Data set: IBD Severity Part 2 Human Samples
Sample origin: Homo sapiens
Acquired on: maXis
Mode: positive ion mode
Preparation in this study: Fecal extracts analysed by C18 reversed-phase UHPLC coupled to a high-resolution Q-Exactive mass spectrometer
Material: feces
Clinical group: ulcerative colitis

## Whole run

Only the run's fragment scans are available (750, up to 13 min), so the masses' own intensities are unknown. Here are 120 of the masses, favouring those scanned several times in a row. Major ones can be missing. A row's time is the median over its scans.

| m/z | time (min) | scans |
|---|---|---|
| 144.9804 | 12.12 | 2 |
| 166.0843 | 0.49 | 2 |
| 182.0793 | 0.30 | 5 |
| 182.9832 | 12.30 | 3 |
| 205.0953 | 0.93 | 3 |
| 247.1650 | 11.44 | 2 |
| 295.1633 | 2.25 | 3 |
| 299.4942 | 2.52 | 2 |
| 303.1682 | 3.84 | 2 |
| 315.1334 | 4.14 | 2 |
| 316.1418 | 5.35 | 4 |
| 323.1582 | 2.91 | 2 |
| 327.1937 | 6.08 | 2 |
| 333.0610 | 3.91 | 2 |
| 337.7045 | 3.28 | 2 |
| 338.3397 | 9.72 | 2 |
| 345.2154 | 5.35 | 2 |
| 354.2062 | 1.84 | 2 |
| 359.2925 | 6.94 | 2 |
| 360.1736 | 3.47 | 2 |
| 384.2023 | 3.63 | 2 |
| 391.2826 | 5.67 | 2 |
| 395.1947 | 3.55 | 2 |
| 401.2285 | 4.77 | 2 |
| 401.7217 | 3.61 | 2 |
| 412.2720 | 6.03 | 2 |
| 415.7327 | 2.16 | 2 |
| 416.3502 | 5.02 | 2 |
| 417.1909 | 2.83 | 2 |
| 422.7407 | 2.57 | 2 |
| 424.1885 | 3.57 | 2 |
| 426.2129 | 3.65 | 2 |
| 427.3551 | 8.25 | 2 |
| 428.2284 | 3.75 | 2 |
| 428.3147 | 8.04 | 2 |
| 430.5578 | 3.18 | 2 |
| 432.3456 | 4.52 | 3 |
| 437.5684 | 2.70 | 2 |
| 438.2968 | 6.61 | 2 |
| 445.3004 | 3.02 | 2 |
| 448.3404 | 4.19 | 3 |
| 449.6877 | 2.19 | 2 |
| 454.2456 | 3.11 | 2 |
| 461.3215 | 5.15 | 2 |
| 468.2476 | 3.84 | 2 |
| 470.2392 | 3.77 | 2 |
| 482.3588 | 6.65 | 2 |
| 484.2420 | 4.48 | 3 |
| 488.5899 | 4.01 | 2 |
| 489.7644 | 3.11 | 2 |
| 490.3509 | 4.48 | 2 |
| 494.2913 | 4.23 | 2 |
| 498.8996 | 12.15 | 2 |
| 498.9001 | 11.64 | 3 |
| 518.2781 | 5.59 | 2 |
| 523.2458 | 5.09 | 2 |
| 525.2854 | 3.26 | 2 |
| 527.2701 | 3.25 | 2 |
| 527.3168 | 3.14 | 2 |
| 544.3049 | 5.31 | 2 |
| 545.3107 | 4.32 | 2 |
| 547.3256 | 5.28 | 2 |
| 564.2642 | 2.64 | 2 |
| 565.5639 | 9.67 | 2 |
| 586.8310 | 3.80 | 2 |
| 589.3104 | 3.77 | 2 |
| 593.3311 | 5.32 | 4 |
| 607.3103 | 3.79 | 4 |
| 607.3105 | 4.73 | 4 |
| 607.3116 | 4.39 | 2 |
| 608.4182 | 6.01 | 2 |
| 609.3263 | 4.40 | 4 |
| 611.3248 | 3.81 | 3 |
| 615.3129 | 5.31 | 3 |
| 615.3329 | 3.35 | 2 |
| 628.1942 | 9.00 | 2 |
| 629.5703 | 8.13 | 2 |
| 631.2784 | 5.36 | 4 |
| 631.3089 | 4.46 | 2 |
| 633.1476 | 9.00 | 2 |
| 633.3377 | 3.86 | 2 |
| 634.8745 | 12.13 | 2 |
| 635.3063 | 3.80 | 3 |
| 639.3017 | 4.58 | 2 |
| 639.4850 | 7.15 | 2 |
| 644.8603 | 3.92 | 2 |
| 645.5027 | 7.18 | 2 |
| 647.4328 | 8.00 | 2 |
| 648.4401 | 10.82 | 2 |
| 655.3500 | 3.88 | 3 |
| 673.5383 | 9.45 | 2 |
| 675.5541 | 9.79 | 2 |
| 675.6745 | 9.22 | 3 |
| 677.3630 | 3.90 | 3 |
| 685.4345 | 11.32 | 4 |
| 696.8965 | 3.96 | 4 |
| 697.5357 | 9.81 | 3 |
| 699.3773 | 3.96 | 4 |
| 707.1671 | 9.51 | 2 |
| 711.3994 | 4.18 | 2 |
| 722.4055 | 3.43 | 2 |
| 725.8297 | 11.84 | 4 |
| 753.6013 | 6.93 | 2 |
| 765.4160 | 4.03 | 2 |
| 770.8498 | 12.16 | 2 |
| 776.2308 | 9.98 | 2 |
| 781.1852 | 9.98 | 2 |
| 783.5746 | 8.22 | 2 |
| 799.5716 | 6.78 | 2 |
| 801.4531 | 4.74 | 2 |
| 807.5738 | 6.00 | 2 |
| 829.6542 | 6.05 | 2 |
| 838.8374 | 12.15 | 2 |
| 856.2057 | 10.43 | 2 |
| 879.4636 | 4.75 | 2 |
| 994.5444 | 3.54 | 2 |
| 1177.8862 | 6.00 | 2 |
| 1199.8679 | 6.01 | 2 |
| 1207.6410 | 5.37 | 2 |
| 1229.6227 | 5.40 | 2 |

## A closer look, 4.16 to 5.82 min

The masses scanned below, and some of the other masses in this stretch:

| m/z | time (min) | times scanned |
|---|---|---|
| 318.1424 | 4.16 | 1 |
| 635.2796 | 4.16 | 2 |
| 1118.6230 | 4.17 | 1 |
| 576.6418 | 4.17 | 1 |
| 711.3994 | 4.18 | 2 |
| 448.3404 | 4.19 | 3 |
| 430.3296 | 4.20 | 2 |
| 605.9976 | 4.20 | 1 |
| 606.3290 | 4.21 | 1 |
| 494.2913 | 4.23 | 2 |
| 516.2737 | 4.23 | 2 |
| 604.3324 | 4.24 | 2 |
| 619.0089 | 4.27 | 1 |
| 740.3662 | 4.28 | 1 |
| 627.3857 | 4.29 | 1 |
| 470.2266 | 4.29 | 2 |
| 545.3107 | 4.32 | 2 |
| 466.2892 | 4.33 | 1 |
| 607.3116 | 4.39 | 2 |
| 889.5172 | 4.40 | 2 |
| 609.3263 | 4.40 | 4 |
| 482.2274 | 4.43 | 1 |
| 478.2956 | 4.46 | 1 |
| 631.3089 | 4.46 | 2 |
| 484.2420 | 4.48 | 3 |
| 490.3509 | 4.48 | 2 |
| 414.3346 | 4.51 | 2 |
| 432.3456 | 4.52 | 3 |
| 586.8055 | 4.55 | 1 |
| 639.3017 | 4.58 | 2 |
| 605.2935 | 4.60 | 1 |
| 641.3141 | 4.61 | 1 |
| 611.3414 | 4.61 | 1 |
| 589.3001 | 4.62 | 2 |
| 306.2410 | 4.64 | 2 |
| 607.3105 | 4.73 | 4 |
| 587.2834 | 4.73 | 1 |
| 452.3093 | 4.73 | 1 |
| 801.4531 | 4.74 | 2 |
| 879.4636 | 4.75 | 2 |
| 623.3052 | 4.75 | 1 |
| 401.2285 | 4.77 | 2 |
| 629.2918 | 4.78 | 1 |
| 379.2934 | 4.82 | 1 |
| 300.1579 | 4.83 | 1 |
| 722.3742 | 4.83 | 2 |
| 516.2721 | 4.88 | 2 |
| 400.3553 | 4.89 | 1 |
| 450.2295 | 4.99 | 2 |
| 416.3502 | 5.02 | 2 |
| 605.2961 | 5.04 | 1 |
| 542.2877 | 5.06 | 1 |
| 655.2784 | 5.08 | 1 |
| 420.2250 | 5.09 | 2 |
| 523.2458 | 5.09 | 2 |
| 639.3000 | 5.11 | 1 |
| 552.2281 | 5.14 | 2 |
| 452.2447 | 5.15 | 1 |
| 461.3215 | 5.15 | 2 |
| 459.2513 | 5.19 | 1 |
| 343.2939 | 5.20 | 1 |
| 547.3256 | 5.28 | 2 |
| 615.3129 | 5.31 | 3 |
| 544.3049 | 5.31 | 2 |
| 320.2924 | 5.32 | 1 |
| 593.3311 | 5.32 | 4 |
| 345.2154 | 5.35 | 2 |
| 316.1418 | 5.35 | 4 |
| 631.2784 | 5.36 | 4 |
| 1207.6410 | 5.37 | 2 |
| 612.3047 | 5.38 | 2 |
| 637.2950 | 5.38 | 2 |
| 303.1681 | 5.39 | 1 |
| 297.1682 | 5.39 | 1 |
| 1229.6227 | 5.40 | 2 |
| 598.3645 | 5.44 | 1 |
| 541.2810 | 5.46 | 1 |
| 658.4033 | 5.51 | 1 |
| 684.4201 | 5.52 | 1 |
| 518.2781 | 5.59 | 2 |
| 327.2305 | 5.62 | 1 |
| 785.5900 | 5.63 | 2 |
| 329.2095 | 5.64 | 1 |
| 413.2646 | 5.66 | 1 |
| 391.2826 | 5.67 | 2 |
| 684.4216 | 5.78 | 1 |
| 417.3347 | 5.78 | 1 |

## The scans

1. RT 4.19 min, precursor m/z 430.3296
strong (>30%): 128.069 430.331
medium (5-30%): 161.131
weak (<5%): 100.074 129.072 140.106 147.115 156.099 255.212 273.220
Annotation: Composition C27H44NO3+; not identified further.
Fragment ions: 100.074 C5H10NO+; 128.069 C6H10NO2+; 140.106 C8H14NO+; 147.115 C11H15+; 156.099 C8H14NO2+; 161.131 C12H17+; 273.220 C19H29O+; 430.331 precursor

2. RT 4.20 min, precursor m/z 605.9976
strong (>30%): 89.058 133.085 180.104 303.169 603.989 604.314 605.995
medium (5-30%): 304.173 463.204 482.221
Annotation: Low-mass fragments fit 89.058 C4H9O2+. Possible markers: 89.058 (polyethylene glycol unit).

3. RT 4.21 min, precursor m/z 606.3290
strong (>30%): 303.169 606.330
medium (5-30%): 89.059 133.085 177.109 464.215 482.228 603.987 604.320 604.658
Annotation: Low-mass fragments fit 89.059 C4H9O2+. Possible markers: 89.059 (polyethylene glycol unit).

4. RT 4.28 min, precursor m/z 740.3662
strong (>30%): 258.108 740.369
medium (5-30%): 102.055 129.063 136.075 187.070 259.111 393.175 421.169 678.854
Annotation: Low-mass fragments fit 136.075 C8H10NO+, 102.055 C4H8NO2+. Possible markers: 136.075 (tyrosine immonium).

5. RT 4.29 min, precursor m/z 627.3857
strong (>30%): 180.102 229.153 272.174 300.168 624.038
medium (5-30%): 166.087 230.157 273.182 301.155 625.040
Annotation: Unassigned.

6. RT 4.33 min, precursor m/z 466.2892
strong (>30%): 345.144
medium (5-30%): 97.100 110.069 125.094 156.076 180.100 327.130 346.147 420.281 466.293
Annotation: Candidate ion formulas, none certain: C24H40N3O6+, score 0.25. Low-mass fragments fit 97.100 C7H13+.

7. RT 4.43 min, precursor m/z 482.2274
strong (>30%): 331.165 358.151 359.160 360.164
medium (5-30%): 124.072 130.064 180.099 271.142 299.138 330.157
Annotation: C26H32N3O6+; most likely C26H31N3O6 as [M+H]+. No structure assigned.
Fragment ions: 130.064 C9H8N+; 180.099 C10H14NO2+; 271.142 C16H19N2O2+; 299.138 C17H19N2O3+; 330.157 C21H20N3O+; 359.160 C24H23O3+

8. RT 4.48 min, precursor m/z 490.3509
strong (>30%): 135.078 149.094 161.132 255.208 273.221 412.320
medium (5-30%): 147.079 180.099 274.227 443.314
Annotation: C29H48NO5+; most likely C29H47NO5 as [M+H]+. No structure assigned.
Structure candidates for C29H47NO5 [M+H]+, most likely first: CC(=O)OC1CC(CO)CNC12OC1CC3C4CCC5CC(O)CCC5(C)C4CCC3(C)C1C2C (in silico), p=0.10; other, p=0.90
Fragment ions: 135.078 C9H11O+; 147.079 C10H11O+; 149.094 C10H13O+; 161.132 C12H17+; 180.099 C10H14NO2+; 255.208 C19H27+; 412.320 C27H42NO2+ loss of C2H6O3; 443.314 C28H43O4+ loss of CH5NO

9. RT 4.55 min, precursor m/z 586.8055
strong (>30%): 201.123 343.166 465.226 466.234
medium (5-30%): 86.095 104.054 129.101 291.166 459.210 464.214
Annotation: Low-mass fragments fit 86.095 C5H12N+. Possible markers: 86.095 (leucine or isoleucine immonium).

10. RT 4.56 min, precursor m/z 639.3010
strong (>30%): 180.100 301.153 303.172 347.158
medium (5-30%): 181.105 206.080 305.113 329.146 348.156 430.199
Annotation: Candidate ion formulas, none certain: C33H43N4O9+, score 0.09.

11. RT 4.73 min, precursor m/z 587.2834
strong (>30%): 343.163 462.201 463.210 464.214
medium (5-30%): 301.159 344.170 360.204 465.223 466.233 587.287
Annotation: C33H39N4O6+; most likely C33H38N4O6 as [M+H]+. No structure assigned.
Fragment ions: 301.159 C13H23N3O5+•; 343.163 C19H23N2O4+; 344.170 C19H24N2O4+•; 360.204 C23H26N3O+; 464.214 C26H30N3O5+; 466.233 C31H32NO3+; 587.287 precursor

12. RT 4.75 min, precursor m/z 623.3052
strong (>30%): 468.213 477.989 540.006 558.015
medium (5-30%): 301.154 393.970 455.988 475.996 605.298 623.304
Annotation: Ion formula probably C33H43N4O8+. This spectrum alone may not be enough to confirm it.

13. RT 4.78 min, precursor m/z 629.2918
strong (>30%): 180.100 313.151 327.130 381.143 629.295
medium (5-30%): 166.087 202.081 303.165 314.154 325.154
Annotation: No annotation.

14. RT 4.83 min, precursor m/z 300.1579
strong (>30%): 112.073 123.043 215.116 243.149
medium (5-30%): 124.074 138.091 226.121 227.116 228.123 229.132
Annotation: Ion formula probably C18H22NO3+. Much of the strong signal is not assigned to this ion.

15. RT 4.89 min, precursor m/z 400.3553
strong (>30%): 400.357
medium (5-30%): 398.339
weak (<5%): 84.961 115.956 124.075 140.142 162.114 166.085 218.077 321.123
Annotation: Ion formula probably C27H46NO+.

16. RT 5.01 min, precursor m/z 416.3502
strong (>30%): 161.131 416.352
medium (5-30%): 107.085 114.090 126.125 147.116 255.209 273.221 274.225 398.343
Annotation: Low-mass fragments fit 161.131 C12H17+, 147.116 C11H15+, 126.125 C8H16N+, 107.085 C8H11+.

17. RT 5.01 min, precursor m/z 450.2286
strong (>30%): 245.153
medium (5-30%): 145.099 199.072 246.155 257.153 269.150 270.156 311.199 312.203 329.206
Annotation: Ion formula probably C24H36NO5S+.
Fragment ions: 145.099 C11H13+; 245.153 C16H21O2+; 257.153 C17H21O2+; 269.150 C18H21O2+; 311.199 C21H27O2+

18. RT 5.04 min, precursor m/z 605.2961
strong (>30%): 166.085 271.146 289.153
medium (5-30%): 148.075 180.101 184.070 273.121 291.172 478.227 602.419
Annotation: Ion formula probably C33H41N4O7+. This scan alone may not settle the call.
Fragment ions: 148.075 C9H10NO+; 166.085 C9H12NO2+; 180.101 C10H14NO2+; 184.070 C7H10N3O3+; 273.121 C15H17N2O3+; 289.153 C16H21N2O3+; 291.172 C21H23O+; 478.227 C27H32N3O5+

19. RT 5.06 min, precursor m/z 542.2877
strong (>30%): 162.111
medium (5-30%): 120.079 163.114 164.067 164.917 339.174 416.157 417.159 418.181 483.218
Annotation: Low-mass fragments fit 162.111 C7H16NO3+, 120.079 C8H10N+.

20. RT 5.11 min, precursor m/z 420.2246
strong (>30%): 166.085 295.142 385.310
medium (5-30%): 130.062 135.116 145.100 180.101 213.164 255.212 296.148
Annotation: Low-mass fragments fit 145.100 C11H13+, 135.116 C10H15+.

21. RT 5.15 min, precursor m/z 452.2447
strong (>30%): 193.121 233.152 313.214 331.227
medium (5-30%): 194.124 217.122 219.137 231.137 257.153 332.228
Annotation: Ion formula probably C24H38NO5S+.
Fragment ions: 193.121 C12H17O2+; 217.122 C11H21O2S+; 219.137 C14H19O2+; 231.137 C15H19O2+; 233.152 C15H21O2+; 257.153 C14H25O2S+; 313.214 C21H29O2+; 331.227 C18H35O3S+

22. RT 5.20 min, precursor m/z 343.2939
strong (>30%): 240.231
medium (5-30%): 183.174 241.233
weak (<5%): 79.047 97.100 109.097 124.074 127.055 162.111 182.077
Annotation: Composition C19H39N2O3+; not identified further. Likely class: Carboxylic acids and derivatives.
Fragment ions: 183.174 C12H23O+; 240.231 C15H30NO+

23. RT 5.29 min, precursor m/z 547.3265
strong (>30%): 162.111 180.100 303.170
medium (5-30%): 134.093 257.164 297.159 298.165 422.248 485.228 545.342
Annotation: Ion formula probably C32H43N4O4+. This scan alone may not settle the call.
Fragment ions: 162.111 C7H16NO3+; 180.100 C10H14NO2+; 257.164 C16H21N2O+; 297.159 C18H21N2O2+; 298.165 C18H22N2O2+•

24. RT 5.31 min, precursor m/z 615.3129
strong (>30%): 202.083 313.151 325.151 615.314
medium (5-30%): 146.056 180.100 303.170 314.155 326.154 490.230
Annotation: [M+Na]+ of C33H44N4O6; best candidate, uncertain: Urobilinogen, CCC1=C(C)C(Cc2[nH]c(Cc3[nH]c(CC4NC(=O)C(C)=C4CC)c(C)c3CCC(=O)O)c(CCC(=O)O)c2C)NC1=O.
Structure candidates for C33H44N4O6 [M+Na]+, most likely first: Urobilinogen, CCC1=C(C)C(Cc2[nH]c(Cc3[nH]c(CC4NC(=O)C(C)=C4CC)c(C)c3CCC(=O)O)c(CCC(=O)O)c2C)NC1=O, p=0.56; CCC1=C(C)C(Cc2[nH]c(Cc3[nH]c(CC4NC(=O)C(CC)=C4C)c(C)c3CCC(=O)O)c(CCC(=O)O)c2C)NC1=O, p=0.16; other, p=0.28
Fragment ions: 146.056 C7H9NNaO+; 180.100 C10H14NO2+; 202.083 C10H13NNaO2+; 615.314 precursor

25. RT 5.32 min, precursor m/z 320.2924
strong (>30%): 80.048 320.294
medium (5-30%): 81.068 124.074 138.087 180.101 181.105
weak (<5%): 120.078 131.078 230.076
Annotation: Ion formula probably C21H38NO+.
Structure candidates for C21H37NO [M+H]+, most likely first: 2,2-dicyclopropyl-2-(10,10-dimethylundecoxy)acetonitrile, CC(C)(C)CCCCCCCCCOC(C#N)(C1CC1)C1CC1, p=0.04; 5-(14-methylpentadecyl)-1H-pyrrole-2-carbaldehyde, CC(C)CCCCCCCCCCCCCc1ccc(C=O)[nH]1, p=0.04; 5-hexadecyl-1H-pyrrole-2-carbaldehyde, CCCCCCCCCCCCCCCCc1ccc(C=O)[nH]1, p=0.04; other, p=0.88
Fragment ions: 80.048 C5H6N+; 81.068 C6H9+; 124.074 C7H10NO+; 320.294 precursor

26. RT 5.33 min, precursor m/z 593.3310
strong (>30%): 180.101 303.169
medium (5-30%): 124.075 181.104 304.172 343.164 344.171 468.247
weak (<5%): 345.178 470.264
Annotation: Elutes with scan 24, and together they fit one molecule, C33H44N4O6, as [M+Na]+ there and [M+H]+ here. [M+H]+ of C33H44N4O6; best candidate, uncertain: Urobilinogen, CCC1=C(C)C(Cc2[nH]c(Cc3[nH]c(CC4NC(=O)C(C)=C4CC)c(C)c3CCC(=O)O)c(CCC(=O)O)c2C)NC1=O.
Structure candidates for C33H44N4O6 [M+H]+, most likely first: Urobilinogen, CCC1=C(C)C(Cc2[nH]c(Cc3[nH]c(CC4NC(=O)C(C)=C4CC)c(C)c3CCC(=O)O)c(CCC(=O)O)c2C)NC1=O, p=0.65; CCC1=C(C)C(Cc2[nH]c(Cc3[nH]c(CC4NC(=O)C(CC)=C4C)c(C)c3CCC(=O)O)c(CCC(=O)O)c2C)NC1=O, p=0.06; other, p=0.29
Fragment ions: 124.075 C7H10NO+; 180.101 C10H14NO2+; 303.169 C17H23N2O3+; 344.171 C22H22N3O+

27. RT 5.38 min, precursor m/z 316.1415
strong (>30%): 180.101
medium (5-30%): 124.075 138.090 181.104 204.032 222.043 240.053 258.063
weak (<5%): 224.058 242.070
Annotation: Likely calcium adduct ion: CaC13H26NO5+.

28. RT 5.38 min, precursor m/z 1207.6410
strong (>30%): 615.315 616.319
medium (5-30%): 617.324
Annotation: Elutes with scan 24, and together they fit one molecule, C33H44N4O6, as [M+Na]+ there and [2M+Na]+ here. The ion is then C66H88N8NaO12+.

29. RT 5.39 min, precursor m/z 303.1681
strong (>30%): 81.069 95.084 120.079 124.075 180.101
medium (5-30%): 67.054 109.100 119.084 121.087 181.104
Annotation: Composition C17H23N2O3+; not identified further.
Fragment ions: 67.054 C5H7+; 81.069 C6H9+; 95.084 C7H11+; 109.100 C8H13+; 119.084 C9H11+; 120.079 C8H10N+; 121.087 C8H11N+•; 124.075 C7H10NO+; 180.101 C10H14NO2+

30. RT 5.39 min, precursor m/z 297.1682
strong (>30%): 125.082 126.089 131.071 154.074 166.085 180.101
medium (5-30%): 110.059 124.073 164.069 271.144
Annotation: Ion formula probably C16H25O5+. This spectrum alone may not be enough to confirm it.

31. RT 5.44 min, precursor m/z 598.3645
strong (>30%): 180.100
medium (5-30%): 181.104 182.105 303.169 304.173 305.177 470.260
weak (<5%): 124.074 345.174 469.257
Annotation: Ion formula probably C33H49N4O6+. The selected precursor is its M+1 isotope peak.

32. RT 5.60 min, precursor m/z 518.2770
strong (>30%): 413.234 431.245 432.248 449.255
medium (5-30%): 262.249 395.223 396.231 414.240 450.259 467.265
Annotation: Candidate ion formulas, none certain: C25H46NO6P2+, score 0.14.

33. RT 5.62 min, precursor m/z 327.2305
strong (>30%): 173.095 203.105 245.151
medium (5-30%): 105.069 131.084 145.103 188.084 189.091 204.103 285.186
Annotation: Composition C22H31O2+; not identified further.
Fragment ions: 105.069 C8H9+; 131.084 C10H11+; 173.095 C12H13O+; 203.105 C13H15O2+; 245.151 C16H21O2+ loss of C6H10

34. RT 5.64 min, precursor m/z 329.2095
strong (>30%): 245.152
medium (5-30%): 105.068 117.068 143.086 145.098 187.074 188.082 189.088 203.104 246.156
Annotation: Composition C21H29O3+; not identified further.
Structure candidates, most likely first: Cannabitriol, CCCCCc1cc(O)c2c(c1)OC(C)(C)C1=C2C(O)C(C)(O)CC1 as [M+H-H2O]+, p=0.06; CCCCc1cc(OC)c2c(c1)OC(C)(C)C1=C2C(=O)C(C)CC1 as [M+H]+, p=0.05; CCCCCc1cc(O)c2c(c1)OC(C)(C)C1CC=C(C=O)CC21 as [M+H]+, p=0.05; other, p=0.84
Fragment ions: 105.068 C8H9+; 117.068 C9H9+; 187.074 C12H11O2+; 188.082 C12H12O2+•; 203.104 C13H15O2+; 245.152 C16H21O2+ loss of C5H8O

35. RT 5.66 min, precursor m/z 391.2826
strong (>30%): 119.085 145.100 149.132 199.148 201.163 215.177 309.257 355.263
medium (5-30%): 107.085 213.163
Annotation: [M+H]+, C24H38O4, CC(CCC(=O)O)C1CCC2C3CCC4CC(O)CCC4(C)C3CC(=O)C12C, 12-Ketolithocholic acid [level 2].
Fragment ions: 107.085 C8H11+; 119.085 C9H11+; 145.100 C11H13+; 149.132 C11H17+; 201.163 C15H21+; 213.163 C16H21+; 215.177 C16H23+; 309.257 C23H33+

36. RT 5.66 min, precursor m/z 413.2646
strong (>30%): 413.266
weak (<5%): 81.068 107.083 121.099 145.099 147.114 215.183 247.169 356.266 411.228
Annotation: Elutes with scan 35, and together they fit one molecule, C24H38O4, as [M+H]+ there and [M+Na]+ here. The ion is then C24H38NaO4+.
Structure candidates for C24H38O4 [M+Na]+, most likely first: Apocholic acid, CC(CCC(=O)O)C1CCC2=C3CCC4CC(O)CCC4(C)C3CC(O)C21C, p=0.40; other, p=0.60
Fragment ions: 81.068 C6H9+; 413.266 precursor

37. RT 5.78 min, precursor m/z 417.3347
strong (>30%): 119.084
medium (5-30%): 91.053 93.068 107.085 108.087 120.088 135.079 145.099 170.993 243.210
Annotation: Composition C27H45O3+; not identified further.
Structure candidates for C27H44O3 [M+H]+, most likely first: Secalciferol, C=C1CCC(O)CC1=CC=C1CCCC2(C)C1CCC2C(C)CCC(O)C(C)(C)O, p=0.36; Tigogenin, CC1CCC2(OC1)OC1CC3C4CCC5CC(O)CCC5(C)C4CCC3(C)C1C2C, p=0.15; CC1=C(CCC(C)CO)OC2CC3C4CCC5CC(O)CCC5(C)C4CCC3(C)C12, p=0.15; CC1COC(C2OC3CC4C5CCC6CC(O)CCC6(C)C5CCC4(C)C3C2C)C1, p=0.05; other, p=0.29
Fragment ions: 91.053 C7H7+; 93.068 C7H9+; 107.085 C8H11+; 119.084 C9H11+; 135.079 C9H11O+; 145.099 C11H13+; 243.210 C18H27+

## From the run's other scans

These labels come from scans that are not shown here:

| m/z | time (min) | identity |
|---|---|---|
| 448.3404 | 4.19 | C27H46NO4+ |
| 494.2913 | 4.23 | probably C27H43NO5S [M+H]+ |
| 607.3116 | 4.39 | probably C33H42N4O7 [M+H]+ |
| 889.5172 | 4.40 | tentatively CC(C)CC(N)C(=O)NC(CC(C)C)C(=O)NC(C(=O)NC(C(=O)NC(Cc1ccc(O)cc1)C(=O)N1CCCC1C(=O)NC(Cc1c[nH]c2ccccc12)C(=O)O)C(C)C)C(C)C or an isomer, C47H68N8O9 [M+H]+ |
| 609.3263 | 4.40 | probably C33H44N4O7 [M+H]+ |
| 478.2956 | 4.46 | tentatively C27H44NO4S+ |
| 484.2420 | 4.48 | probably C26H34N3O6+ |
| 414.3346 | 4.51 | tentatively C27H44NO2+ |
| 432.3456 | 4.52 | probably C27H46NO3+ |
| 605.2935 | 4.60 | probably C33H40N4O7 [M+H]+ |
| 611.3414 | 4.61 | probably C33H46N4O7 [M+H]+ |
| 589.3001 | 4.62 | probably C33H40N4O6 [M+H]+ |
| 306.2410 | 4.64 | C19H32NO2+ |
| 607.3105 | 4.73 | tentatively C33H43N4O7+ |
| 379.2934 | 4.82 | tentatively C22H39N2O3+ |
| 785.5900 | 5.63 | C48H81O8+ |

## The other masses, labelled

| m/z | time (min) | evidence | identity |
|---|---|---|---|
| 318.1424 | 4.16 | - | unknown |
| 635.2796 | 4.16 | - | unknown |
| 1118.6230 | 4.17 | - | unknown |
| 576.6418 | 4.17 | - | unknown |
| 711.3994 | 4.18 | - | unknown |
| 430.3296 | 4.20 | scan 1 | C27H44NO3+ |
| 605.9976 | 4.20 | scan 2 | unknown |
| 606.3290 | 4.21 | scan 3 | unknown |
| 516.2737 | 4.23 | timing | probably [M+Na]+ of the molecule that gives 494.2913 (C27H43NO5S) |
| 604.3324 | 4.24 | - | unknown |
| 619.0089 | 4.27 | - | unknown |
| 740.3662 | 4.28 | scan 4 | unknown |
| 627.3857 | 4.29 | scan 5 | unknown |
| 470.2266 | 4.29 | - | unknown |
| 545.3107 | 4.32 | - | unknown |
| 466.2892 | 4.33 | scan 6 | unknown |
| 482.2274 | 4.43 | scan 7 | probably C26H31N3O6 [M+H]+ |
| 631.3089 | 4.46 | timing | probably [M+Na]+ of the molecule that gives 609.3263 (C33H44N4O7) |
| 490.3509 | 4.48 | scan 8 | probably C29H47NO5 [M+H]+ |
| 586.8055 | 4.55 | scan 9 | unknown |
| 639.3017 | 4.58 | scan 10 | unknown |
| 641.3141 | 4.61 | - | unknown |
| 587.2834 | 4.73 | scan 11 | probably C33H38N4O6 [M+H]+ |
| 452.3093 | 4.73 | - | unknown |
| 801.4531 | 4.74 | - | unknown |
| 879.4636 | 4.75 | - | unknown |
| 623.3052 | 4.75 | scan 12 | tentatively C33H43N4O8+ |
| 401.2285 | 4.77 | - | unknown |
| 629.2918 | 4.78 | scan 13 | unknown |
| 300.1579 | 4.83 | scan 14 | tentatively C18H22NO3+ (the spectrum may be mixed) |
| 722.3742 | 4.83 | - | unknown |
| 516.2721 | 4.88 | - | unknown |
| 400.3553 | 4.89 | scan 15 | tentatively C27H46NO+ |
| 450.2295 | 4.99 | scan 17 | tentatively C24H36NO5S+ |
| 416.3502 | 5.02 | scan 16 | unknown |
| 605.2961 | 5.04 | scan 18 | tentatively C33H41N4O7+ |
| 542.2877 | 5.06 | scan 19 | unknown |
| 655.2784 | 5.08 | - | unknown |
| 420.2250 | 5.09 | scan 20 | unknown |
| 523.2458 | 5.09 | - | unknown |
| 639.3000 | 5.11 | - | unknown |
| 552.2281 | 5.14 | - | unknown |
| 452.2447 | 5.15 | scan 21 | tentatively C24H38NO5S+ |
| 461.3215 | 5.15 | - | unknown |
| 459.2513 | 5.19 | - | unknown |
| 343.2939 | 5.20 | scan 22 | C19H39N2O3+ |
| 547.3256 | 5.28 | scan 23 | tentatively C32H43N4O4+ |
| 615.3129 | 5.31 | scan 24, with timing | probably [M+Na]+ of the molecule that gives 593.3311 (tentatively Urobilinogen) |
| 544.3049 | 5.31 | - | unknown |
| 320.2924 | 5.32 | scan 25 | tentatively C21H38NO+ |
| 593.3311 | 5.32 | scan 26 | tentatively Urobilinogen, C33H44N4O6 [M+H]+ |
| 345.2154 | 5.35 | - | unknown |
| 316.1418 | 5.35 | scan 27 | probably a calcium adduct ion |
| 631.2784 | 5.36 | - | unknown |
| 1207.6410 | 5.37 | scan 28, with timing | probably [2M+Na]+ of the molecule that gives 593.3311 (tentatively Urobilinogen) |
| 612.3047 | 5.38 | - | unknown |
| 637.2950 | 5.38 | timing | probably [M+2Na-H]+ of the molecule that gives 593.3311 (tentatively Urobilinogen) |
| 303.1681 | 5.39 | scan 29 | C17H23N2O3+ |
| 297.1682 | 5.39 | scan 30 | tentatively C16H25O5+ |
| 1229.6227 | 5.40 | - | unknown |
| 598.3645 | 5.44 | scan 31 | perhaps an isotope peak of C33H49N4O6+ |
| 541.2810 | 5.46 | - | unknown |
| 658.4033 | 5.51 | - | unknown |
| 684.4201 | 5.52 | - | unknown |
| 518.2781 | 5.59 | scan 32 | unknown |
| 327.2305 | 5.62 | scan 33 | C22H31O2+ |
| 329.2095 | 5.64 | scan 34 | C21H29O3+ |
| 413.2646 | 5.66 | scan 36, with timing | probably [M+Na]+ of the molecule that gives 391.2826 (putatively 12-Ketolithocholic acid) |
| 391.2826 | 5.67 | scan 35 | putatively 12-Ketolithocholic acid, C24H38O4 [M+H]+ |
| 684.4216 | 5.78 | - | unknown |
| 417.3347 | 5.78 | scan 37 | C27H45O3+ |

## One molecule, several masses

- At 4.23 min, 2 masses probably come from one molecule, C27H43NO5S: 494.2913 [M+H]+ and 516.2737 [M+Na]+.
- At 4.40 min, 2 masses probably come from one molecule, C33H44N4O7: 609.3263 [M+H]+ and 631.3089 [M+Na]+.
- At 5.32 min, 4 masses probably come from one molecule, tentatively Urobilinogen (C33H44N4O6): 593.3311 [M+H]+, 615.3129 [M+Na]+, 637.2950 [M+2Na-H]+ and 1207.6410 [2M+Na]+.
- At 5.67 min, 2 masses probably come from one molecule, putatively 12-Ketolithocholic acid (C24H38O4): 391.2826 [M+H]+ and 413.2646 [M+Na]+.